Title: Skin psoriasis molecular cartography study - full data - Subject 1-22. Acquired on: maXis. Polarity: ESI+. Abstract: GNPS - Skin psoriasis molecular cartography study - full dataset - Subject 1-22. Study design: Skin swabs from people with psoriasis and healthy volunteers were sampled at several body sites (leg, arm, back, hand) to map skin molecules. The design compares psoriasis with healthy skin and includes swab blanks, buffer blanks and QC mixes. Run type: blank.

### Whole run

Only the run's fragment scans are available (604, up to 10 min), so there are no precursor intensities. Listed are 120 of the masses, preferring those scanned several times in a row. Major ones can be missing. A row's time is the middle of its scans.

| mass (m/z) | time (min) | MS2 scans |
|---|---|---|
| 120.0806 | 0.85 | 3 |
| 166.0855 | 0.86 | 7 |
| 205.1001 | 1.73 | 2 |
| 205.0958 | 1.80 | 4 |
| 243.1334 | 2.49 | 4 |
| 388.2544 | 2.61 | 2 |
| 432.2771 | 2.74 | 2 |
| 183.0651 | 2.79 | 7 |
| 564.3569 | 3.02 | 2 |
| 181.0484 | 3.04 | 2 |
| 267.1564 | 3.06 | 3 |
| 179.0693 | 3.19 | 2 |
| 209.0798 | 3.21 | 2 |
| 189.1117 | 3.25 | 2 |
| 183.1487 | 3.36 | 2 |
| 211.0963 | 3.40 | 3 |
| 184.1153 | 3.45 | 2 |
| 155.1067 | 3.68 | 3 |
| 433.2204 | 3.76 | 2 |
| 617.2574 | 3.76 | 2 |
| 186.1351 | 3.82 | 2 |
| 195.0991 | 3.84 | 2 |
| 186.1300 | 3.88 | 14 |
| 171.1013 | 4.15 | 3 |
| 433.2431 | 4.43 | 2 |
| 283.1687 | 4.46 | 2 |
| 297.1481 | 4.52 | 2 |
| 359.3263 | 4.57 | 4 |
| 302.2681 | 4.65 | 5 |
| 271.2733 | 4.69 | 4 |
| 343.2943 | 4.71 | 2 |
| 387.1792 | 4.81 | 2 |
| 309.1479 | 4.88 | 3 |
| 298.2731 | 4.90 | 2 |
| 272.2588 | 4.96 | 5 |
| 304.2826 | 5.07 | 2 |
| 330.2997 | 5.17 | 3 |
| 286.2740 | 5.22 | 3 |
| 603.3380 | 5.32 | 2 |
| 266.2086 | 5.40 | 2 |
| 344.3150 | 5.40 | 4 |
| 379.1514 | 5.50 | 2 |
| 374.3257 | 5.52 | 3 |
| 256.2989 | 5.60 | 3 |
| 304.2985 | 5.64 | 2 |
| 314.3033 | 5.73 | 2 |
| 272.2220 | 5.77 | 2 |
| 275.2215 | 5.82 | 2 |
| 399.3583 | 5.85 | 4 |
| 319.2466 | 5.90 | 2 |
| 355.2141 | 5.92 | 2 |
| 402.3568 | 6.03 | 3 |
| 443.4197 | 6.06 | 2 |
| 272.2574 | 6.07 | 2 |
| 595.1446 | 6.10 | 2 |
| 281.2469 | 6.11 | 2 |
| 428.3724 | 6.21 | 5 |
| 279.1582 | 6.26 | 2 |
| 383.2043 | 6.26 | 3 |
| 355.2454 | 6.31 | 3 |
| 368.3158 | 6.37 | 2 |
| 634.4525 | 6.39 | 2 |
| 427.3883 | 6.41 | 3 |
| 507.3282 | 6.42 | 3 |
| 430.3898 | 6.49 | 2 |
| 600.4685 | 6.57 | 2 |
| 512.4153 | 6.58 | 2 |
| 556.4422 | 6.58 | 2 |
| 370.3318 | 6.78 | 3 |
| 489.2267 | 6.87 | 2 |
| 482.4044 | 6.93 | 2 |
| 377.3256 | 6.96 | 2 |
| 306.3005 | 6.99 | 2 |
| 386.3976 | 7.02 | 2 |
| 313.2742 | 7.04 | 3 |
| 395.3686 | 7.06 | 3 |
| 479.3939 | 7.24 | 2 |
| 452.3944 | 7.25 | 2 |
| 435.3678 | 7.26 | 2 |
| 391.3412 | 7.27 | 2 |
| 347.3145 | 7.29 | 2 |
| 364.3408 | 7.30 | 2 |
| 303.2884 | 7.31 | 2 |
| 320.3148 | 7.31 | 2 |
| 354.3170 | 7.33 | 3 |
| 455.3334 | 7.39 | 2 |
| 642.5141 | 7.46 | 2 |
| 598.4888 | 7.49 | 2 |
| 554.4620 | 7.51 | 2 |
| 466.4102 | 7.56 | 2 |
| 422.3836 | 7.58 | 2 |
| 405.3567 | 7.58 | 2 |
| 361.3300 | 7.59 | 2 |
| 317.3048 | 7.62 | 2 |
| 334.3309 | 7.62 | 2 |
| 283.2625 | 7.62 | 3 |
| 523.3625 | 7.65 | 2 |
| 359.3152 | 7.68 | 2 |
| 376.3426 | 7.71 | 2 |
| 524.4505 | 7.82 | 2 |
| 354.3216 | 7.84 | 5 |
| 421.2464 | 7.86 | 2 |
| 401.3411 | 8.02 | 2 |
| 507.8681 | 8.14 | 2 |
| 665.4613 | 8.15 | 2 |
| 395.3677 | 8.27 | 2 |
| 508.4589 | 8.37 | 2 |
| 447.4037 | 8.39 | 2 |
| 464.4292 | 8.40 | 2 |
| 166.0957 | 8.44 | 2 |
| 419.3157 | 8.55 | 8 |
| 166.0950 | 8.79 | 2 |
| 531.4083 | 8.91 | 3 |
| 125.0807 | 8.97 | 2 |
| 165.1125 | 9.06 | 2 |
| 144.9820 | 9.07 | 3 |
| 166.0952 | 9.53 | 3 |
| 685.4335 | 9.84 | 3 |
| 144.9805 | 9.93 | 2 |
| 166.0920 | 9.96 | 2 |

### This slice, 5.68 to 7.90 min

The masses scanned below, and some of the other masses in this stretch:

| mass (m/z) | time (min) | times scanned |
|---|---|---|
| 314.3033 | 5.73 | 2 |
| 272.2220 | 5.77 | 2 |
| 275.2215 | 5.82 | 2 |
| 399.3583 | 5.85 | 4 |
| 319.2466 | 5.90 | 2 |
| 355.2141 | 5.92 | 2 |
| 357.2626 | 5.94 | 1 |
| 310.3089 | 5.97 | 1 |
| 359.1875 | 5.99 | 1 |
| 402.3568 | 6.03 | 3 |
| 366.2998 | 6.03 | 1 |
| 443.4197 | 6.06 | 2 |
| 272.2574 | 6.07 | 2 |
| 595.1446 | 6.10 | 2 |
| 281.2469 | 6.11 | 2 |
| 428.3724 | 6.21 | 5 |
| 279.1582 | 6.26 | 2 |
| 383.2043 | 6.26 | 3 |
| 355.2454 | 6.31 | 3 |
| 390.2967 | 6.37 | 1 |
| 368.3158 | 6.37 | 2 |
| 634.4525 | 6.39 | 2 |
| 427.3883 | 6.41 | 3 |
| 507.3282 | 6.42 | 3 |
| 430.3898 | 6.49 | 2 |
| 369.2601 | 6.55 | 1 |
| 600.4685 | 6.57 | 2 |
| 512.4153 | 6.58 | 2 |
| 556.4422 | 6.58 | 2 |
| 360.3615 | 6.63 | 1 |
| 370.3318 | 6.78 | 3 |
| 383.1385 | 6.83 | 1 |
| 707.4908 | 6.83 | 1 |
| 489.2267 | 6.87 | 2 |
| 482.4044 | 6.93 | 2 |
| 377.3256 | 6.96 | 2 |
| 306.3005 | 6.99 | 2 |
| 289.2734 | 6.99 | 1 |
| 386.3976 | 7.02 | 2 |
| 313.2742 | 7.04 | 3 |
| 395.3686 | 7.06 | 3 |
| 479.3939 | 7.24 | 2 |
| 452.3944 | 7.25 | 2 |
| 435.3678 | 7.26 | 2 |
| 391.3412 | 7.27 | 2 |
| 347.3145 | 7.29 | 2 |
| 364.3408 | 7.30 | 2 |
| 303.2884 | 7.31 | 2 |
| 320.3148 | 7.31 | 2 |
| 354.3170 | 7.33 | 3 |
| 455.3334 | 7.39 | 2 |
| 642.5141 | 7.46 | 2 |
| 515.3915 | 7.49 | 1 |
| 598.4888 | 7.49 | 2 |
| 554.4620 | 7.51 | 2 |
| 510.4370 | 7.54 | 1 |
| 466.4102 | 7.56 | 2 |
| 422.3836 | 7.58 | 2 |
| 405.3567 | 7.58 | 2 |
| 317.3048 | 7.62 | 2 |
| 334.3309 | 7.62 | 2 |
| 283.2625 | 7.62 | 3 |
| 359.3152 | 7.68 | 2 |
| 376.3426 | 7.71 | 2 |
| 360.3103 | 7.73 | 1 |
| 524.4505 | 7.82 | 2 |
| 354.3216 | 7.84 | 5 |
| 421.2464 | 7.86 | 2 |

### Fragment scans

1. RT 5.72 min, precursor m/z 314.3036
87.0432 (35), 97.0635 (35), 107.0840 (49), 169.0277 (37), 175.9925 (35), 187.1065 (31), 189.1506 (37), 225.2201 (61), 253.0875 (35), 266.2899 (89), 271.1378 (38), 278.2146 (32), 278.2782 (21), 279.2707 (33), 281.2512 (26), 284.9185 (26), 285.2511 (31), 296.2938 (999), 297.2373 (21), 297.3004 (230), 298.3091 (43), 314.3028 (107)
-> Likely formula C19H39NO2 ([M+H]+, ion C19H40NO2+).

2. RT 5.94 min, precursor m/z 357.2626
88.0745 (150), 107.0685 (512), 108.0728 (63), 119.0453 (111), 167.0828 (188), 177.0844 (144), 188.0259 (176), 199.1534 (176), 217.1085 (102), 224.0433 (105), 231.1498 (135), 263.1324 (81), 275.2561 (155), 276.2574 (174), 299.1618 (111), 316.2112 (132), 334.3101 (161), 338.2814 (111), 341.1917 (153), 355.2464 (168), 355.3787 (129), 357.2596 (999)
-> Ion formula C18H38NaO5+; adduct and structure open. Another ion of the same compound would help confirm this.

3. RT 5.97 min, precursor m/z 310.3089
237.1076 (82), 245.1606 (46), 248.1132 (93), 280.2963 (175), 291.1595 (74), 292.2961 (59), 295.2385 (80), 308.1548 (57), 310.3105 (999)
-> Best ion formula, uncertain: C20H40NO+. This scan alone may not settle the call.

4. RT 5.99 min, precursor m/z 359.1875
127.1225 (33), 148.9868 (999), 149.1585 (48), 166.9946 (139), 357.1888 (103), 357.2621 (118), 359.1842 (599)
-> Likely formula C16H32O5S ([M+Na]+, ion C16H32NaO5S+).
Candidates for C16H32O5S [M+Na]+, with the chance of each: 2-tetradecanoyloxyethanesulfonic acid, CCCCCCCCCCCCCC(=O)OCCS(=O)(=O)O, p=0.13; other, p=0.87

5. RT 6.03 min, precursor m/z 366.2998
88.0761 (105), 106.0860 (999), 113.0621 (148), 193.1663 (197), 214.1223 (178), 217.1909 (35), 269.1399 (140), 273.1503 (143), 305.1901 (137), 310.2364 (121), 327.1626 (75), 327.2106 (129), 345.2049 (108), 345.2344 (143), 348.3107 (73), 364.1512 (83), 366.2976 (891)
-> Losses from the precursor: C4H8 to 310.2364. A weak lead: FA 18:3 amide of diethanolamine, C22H39NO3, [M+H]+.

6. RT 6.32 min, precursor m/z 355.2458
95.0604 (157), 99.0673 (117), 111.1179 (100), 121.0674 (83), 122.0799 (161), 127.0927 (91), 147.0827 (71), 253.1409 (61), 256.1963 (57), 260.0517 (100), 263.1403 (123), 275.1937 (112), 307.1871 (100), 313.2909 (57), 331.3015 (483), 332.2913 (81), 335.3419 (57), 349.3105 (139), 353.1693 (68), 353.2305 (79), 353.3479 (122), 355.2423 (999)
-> Low-mass fragments fit 122.0799 C4H12NO3+, 111.1179 C8H15+, 95.0604 C5H7N2+.

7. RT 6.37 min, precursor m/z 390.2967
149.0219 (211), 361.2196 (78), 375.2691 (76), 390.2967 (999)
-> Best ion formula, uncertain: C24H40NO3+. This scan alone may not settle the call.

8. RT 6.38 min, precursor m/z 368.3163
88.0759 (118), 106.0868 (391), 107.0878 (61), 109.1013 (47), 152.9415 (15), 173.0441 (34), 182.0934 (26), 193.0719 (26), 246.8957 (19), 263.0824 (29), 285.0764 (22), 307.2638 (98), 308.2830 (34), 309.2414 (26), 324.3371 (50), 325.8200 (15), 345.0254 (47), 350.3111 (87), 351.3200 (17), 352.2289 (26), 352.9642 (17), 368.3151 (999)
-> Probably FA 18:2 amide of diethanolamine, C22H41NO3, as [M+H]+.

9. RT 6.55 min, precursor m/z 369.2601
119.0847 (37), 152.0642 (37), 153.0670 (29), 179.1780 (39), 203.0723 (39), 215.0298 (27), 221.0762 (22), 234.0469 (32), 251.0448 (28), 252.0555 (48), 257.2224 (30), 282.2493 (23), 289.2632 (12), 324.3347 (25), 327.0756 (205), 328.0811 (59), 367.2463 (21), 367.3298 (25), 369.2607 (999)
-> Best ion formula, uncertain: C19H38NaO5+. Another ion of the same compound would help confirm this.

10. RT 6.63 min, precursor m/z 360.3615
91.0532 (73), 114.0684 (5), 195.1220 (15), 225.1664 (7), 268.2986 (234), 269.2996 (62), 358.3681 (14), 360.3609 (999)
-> [M]+ of C25H46N: Cetalkonium, CCCCCCCCCCCCCCCC[N+](C)(C)Cc1ccccc1, or an isomer much like it. Likely class: Benzene and substituted derivatives.

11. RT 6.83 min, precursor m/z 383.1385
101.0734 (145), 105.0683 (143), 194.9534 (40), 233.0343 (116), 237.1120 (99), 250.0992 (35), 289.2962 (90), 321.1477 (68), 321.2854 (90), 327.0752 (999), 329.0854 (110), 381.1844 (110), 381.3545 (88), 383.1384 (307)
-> Losses from the precursor: C4H8 to 327.0752. Likely formula C22H23O4P ([M+H]+, ion C22H24O4P+). This scan alone may not settle the call.
Candidates for C22H23O4P [M+H]+, with the chance of each: (2-tert-butylphenyl) diphenyl phosphate, CC(C)(C)c1ccccc1OP(=O)(Oc1ccccc1)Oc1ccccc1, p=0.31; (4-tert-butylphenyl) diphenyl phosphate, CC(C)(C)c1ccc(OP(=O)(Oc2ccccc2)Oc2ccccc2)cc1, p=0.10; (2-butan-2-ylphenyl) diphenyl phosphate, CCC(C)c1ccccc1OP(=O)(Oc1ccccc1)Oc1ccccc1, p=0.06; other, p=0.53

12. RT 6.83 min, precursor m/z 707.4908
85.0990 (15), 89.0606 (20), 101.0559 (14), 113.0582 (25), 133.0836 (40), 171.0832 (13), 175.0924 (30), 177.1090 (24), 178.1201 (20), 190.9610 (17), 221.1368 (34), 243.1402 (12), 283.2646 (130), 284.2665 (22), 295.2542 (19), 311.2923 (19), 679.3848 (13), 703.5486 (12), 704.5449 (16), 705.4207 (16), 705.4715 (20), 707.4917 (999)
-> Low-mass fragments fit 89.0606 C4H9O2+. Possible markers: 89.0606 (polyethylene glycol unit).

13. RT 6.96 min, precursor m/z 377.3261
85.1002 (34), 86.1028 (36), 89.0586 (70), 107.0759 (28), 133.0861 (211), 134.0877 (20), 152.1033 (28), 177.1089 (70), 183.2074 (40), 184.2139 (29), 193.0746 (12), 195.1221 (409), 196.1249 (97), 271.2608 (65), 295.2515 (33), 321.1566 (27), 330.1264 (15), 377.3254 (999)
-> Likely formula C21H44O5 ([M+H]+, ion C21H45O5+). Likely class: Organooxygen compounds.
Candidates for C21H44O5 [M+H]+, with the chance of each: 2-[2-[2-(2-tridecoxyethoxy)ethoxy]ethoxy]ethanol, CCCCCCCCCCCCCOCCOCCOCCOCCO, p=0.43; 2-[2-[2-[2-(11-methyldodecoxy)ethoxy]ethoxy]ethoxy]ethanol, CC(C)CCCCCCCCCCOCCOCCOCCOCCO, p=0.05; other, p=0.52

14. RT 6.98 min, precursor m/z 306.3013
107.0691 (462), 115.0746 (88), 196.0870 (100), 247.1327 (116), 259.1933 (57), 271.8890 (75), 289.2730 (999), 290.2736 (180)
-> Likely formula C17H36O3 ([M+NH4]+, ion C17H40NO3+).
Candidates for C17H36O3 [M+NH4]+, with the chance of each: 2-(2-tridecoxyethoxy)ethanol, CCCCCCCCCCCCCOCCOCCO, p=0.28; 2-[2-(11-methyldodecoxy)ethoxy]ethanol, CC(C)CCCCCCCCCCOCCOCCO, p=0.05; CCC(C)CCCCCCCCCOCCOCCO (in silico), p=0.03; other, p=0.64

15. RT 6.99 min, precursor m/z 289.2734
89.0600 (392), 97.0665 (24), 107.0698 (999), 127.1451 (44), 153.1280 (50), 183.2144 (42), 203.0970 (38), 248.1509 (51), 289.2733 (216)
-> Appears at about the same time as scan 14, and the two masses fit one molecule, C17H36O3, as [M+NH4]+ there and [M+H]+ here. The ion is then C17H37O3+.
Candidates for C17H36O3 [M+H]+, with the chance of each: 2-(2-tridecoxyethoxy)ethanol, CCCCCCCCCCCCCOCCOCCO, p=0.39; 2-[2-(11-methyldodecoxy)ethoxy]ethanol, CC(C)CCCCCCCCCCOCCOCCO, p=0.04; other, p=0.57

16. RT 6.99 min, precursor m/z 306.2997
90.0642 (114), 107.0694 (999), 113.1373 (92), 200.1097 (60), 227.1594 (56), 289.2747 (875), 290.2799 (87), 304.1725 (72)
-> Likely formula C17H36O3 ([M+NH4]+, ion C17H40NO3+).
Candidates for C17H36O3 [M+NH4]+, with the chance of each: 2-(2-tridecoxyethoxy)ethanol, CCCCCCCCCCCCCOCCOCCO, p=0.48; 2-[2-(11-methyldodecoxy)ethoxy]ethanol, CC(C)CCCCCCCCCCOCCOCCO, p=0.08; CCC(C)CCCCCCCCCOCCOCCO (in silico), p=0.03; other, p=0.41

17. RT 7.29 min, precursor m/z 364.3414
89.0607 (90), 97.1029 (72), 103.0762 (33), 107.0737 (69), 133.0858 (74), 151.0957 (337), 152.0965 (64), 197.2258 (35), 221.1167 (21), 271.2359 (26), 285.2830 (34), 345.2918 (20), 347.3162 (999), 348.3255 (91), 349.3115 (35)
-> Likely formula C20H42O4 ([M+NH4]+, ion C20H46NO4+). Likely class: Organooxygen compounds.
Candidates for C20H42O4 [M+NH4]+, with the chance of each: 2-[2-(2-tetradecoxyethoxy)ethoxy]ethanol, CCCCCCCCCCCCCCOCCOCCOCCO, p=0.47; other, p=0.53

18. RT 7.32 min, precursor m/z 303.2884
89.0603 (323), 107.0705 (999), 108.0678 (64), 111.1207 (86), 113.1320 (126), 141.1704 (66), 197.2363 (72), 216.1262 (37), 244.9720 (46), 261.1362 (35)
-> Likely formula C18H38O3 ([M+H]+, ion C18H39O3+).
Candidates for C18H38O3 [M+H]+, with the chance of each: 2-(2-tetradecoxyethoxy)ethanol, CCCCCCCCCCCCCCOCCOCCO, p=0.52; other, p=0.48

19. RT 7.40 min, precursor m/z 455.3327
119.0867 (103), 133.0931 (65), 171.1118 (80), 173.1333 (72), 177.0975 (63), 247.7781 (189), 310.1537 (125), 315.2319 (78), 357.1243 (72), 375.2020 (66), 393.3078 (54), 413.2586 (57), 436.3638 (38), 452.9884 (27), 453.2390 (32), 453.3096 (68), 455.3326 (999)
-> Ion formula C24H48NaO6+; adduct and structure open. Another ion of the same compound would help confirm this.

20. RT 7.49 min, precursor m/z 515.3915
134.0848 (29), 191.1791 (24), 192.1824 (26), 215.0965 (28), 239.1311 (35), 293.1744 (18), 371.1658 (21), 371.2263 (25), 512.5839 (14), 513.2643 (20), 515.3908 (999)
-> Best ion formula, uncertain: C27H56NaO7+. Another ion of the same compound would help confirm this.

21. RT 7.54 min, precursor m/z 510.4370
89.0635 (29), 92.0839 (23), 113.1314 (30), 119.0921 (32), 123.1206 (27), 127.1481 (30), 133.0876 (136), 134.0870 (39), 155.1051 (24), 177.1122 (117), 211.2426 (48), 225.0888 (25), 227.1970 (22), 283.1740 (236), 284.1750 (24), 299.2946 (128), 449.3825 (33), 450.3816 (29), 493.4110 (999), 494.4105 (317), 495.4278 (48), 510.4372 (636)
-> Losses from the precursor: NH3 to 493.4110. [M+NH4]+ of C27H56O7; a weak lead is CCCCCCCCCCCCCCCOCCOCCOCCOCCOCCOCCO or something close to it. Likely class: Organooxygen compounds.

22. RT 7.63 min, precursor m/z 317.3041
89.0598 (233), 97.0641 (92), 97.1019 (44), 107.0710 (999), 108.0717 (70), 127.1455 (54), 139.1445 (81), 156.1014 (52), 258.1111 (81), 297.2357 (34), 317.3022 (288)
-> Likely formula C19H40O3 ([M+H]+, ion C19H41O3+).
Candidates for C19H40O3 [M+H]+, with the chance of each: 2-(2-pentadecoxyethoxy)ethanol, CCCCCCCCCCCCCCCOCCOCCO, p=0.50; 2-[2-(3,7,11-trimethyldodecoxy)ethoxy]ethanol, CC(C)CCCC(C)CCCC(C)CCOCCOCCO, p=0.04; other, p=0.46

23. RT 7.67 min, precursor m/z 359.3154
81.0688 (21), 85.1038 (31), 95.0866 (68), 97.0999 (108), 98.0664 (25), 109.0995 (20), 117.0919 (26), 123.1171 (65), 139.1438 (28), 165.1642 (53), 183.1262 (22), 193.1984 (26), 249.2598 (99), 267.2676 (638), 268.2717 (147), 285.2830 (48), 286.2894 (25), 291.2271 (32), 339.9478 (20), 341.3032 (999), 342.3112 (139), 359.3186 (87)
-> Ion formula C21H43O4+; adduct and structure open. Likely class: Glycerolipids.

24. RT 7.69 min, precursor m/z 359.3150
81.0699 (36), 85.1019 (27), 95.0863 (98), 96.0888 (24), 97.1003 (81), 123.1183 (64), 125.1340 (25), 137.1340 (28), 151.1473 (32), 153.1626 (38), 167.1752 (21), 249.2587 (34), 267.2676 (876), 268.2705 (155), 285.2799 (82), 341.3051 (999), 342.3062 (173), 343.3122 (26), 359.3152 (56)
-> Ion formula C21H43O4+; adduct and structure open. Likely class: Glycerolipids.

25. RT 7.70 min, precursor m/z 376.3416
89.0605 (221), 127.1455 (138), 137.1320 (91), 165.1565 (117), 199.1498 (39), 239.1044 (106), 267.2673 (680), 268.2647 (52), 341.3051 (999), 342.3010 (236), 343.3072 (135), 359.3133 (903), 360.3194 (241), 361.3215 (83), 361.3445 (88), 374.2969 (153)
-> Ion formula C21H46NO4+; adduct and structure open. Likely class: Glycerolipids.

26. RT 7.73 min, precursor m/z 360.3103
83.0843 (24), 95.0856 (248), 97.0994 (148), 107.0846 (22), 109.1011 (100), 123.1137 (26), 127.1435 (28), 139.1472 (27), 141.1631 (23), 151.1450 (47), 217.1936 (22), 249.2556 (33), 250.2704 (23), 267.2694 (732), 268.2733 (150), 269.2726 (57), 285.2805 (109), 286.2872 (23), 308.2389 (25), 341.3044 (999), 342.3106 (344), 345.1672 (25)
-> Best ion formula, uncertain: C20H42NO4+. Some main peaks are unassigned, so the spectrum may be mixed.

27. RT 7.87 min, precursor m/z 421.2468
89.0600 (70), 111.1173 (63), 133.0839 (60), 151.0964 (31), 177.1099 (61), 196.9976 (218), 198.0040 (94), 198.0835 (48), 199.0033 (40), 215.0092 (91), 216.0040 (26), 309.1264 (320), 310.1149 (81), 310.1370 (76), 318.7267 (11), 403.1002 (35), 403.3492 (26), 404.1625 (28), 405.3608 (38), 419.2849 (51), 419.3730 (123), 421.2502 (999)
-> Low-mass fragments fit 111.1173 C8H15+, 89.0600 C4H9O2+. Possible markers: 89.0600 (polyethylene glycol unit).

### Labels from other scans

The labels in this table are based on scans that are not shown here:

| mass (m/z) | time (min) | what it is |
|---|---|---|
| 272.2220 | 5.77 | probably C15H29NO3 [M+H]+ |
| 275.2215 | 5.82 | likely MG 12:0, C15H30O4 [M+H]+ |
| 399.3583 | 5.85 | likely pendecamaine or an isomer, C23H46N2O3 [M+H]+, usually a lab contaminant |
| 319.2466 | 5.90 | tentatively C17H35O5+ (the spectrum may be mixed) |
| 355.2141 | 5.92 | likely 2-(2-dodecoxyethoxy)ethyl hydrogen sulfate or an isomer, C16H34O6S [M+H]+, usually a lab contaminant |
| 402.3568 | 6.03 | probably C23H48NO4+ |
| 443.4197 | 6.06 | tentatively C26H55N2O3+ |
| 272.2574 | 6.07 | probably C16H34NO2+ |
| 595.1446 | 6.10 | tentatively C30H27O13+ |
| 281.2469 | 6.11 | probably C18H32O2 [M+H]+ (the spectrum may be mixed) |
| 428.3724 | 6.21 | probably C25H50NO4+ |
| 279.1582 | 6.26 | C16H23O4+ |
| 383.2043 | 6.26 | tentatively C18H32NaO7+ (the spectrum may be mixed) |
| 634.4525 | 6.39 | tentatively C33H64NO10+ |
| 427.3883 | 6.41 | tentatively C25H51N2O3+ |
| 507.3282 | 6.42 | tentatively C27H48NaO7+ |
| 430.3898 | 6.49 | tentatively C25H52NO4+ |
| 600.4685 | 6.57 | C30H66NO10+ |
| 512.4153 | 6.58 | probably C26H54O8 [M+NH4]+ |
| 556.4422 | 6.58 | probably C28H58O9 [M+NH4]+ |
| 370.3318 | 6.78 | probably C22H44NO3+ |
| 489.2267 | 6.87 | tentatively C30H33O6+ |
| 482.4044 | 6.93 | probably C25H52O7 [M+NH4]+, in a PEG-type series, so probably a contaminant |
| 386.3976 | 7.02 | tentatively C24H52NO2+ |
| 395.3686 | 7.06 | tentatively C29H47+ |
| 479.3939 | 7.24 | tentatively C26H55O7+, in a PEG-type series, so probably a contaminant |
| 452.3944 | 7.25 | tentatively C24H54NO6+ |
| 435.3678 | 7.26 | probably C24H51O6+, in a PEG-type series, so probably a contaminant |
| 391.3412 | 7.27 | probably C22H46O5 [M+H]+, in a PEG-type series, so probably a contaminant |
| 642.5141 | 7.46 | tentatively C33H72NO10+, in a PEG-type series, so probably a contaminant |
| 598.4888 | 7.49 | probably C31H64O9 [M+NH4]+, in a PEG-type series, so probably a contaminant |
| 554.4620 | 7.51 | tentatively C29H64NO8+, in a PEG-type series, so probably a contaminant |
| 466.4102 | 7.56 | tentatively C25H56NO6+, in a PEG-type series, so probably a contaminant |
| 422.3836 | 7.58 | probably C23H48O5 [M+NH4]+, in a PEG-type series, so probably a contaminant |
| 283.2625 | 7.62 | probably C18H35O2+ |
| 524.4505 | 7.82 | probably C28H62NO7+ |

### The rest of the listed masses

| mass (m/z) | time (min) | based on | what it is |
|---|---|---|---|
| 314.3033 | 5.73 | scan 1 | probably C19H39NO2 [M+H]+ |
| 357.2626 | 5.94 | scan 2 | probably C18H38NaO5+ |
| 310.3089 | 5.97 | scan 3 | tentatively C20H40NO+ |
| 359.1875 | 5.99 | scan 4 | probably C16H32O5S [M+Na]+ |
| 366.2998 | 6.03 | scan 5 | tentatively FA 18:3 amide of diethanolamine, C22H39NO3 [M+H]+ |
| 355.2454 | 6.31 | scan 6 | unknown |
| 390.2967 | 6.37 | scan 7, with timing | tentatively C24H40NO3+, though it may just be [M+Na]+ of the molecule that gives 368.3158 (likely FA 18:2 amide of diethanolamine), usually a lab contaminant |
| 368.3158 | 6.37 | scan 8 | likely FA 18:2 amide of diethanolamine, C22H41NO3 [M+H]+, usually a lab contaminant |
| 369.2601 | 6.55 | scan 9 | tentatively C19H38NaO5+ |
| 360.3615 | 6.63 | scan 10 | Cetalkonium or an isomer, C25H46N [M]+, usually a lab contaminant |
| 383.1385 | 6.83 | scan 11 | probably C22H23O4P [M+H]+ |
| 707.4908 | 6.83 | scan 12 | unknown |
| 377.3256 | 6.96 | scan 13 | probably C21H44O5 [M+H]+ |
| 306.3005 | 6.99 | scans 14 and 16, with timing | probably [M+NH4]+ of the molecule that gives 289.2734 (C17H36O3) |
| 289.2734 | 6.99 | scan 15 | probably C17H36O3 [M+H]+ |
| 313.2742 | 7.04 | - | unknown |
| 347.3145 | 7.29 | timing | probably [M+H]+ of the molecule that gives 364.3408 (C20H42O4) |
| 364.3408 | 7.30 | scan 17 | probably C20H42O4 [M+NH4]+ |
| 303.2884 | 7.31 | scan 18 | probably C18H38O3 [M+H]+, in a PEG-type series, so probably a contaminant |
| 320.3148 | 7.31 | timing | probably [M+NH4]+ of the molecule that gives 303.2884 (C18H38O3), in a PEG-type series, so probably a contaminant |
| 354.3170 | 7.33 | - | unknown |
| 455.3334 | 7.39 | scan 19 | probably C24H48NaO6+ |
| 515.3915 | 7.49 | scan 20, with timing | probably [M+Na]+ of the molecule that gives 510.4370 (tentatively CCCCCCCCCCCCCCCOCCOCCOCCOCCOCCOCCO or an isomer), usually a lab contaminant |
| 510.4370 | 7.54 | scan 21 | tentatively CCCCCCCCCCCCCCCOCCOCCOCCOCCOCCOCCO or an isomer, C27H56O7 [M+NH4]+, usually a lab contaminant |
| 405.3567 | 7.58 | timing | probably [M+H]+ of the molecule that gives 422.3836 (C23H48O5), in a PEG-type series, so probably a contaminant |
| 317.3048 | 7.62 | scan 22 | probably C19H40O3 [M+H]+ |
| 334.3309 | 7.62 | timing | probably [M+NH4]+ of the molecule that gives 317.3048 (C19H40O3) |
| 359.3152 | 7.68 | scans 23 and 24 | C21H43O4+ |
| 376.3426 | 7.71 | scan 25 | C21H46NO4+ |
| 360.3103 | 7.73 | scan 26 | tentatively C20H42NO4+ (the spectrum may be mixed) |
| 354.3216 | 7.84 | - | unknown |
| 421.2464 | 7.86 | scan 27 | unknown |

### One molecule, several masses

- At 6.99 min, 2 masses probably come from one molecule, C17H36O3: 289.2734 [M+H]+ and 306.3005 [M+NH4]+.
- At 7.30 min, 2 masses probably come from one molecule, C20H42O4: 364.3408 [M+NH4]+ and 347.3145 [M+H]+.
- At 7.31 min, 2 masses probably come from one molecule, C18H38O3, in a PEG-type series, so probably a contaminant: 303.2884 [M+H]+ and 320.3148 [M+NH4]+.
- At 7.54 min, 2 masses probably come from one molecule, tentatively CCCCCCCCCCCCCCCOCCOCCOCCOCCOCCOCCO or an isomer (C27H56O7), usually a lab contaminant: 510.4370 [M+NH4]+ and 515.3915 [M+Na]+.
- At 7.58 min, 2 masses probably come from one molecule, C23H48O5, in a PEG-type series, so probably a contaminant: 422.3836 [M+NH4]+ and 405.3567 [M+H]+.
- At 7.62 min, 2 masses probably come from one molecule, C19H40O3: 317.3048 [M+H]+ and 334.3309 [M+NH4]+.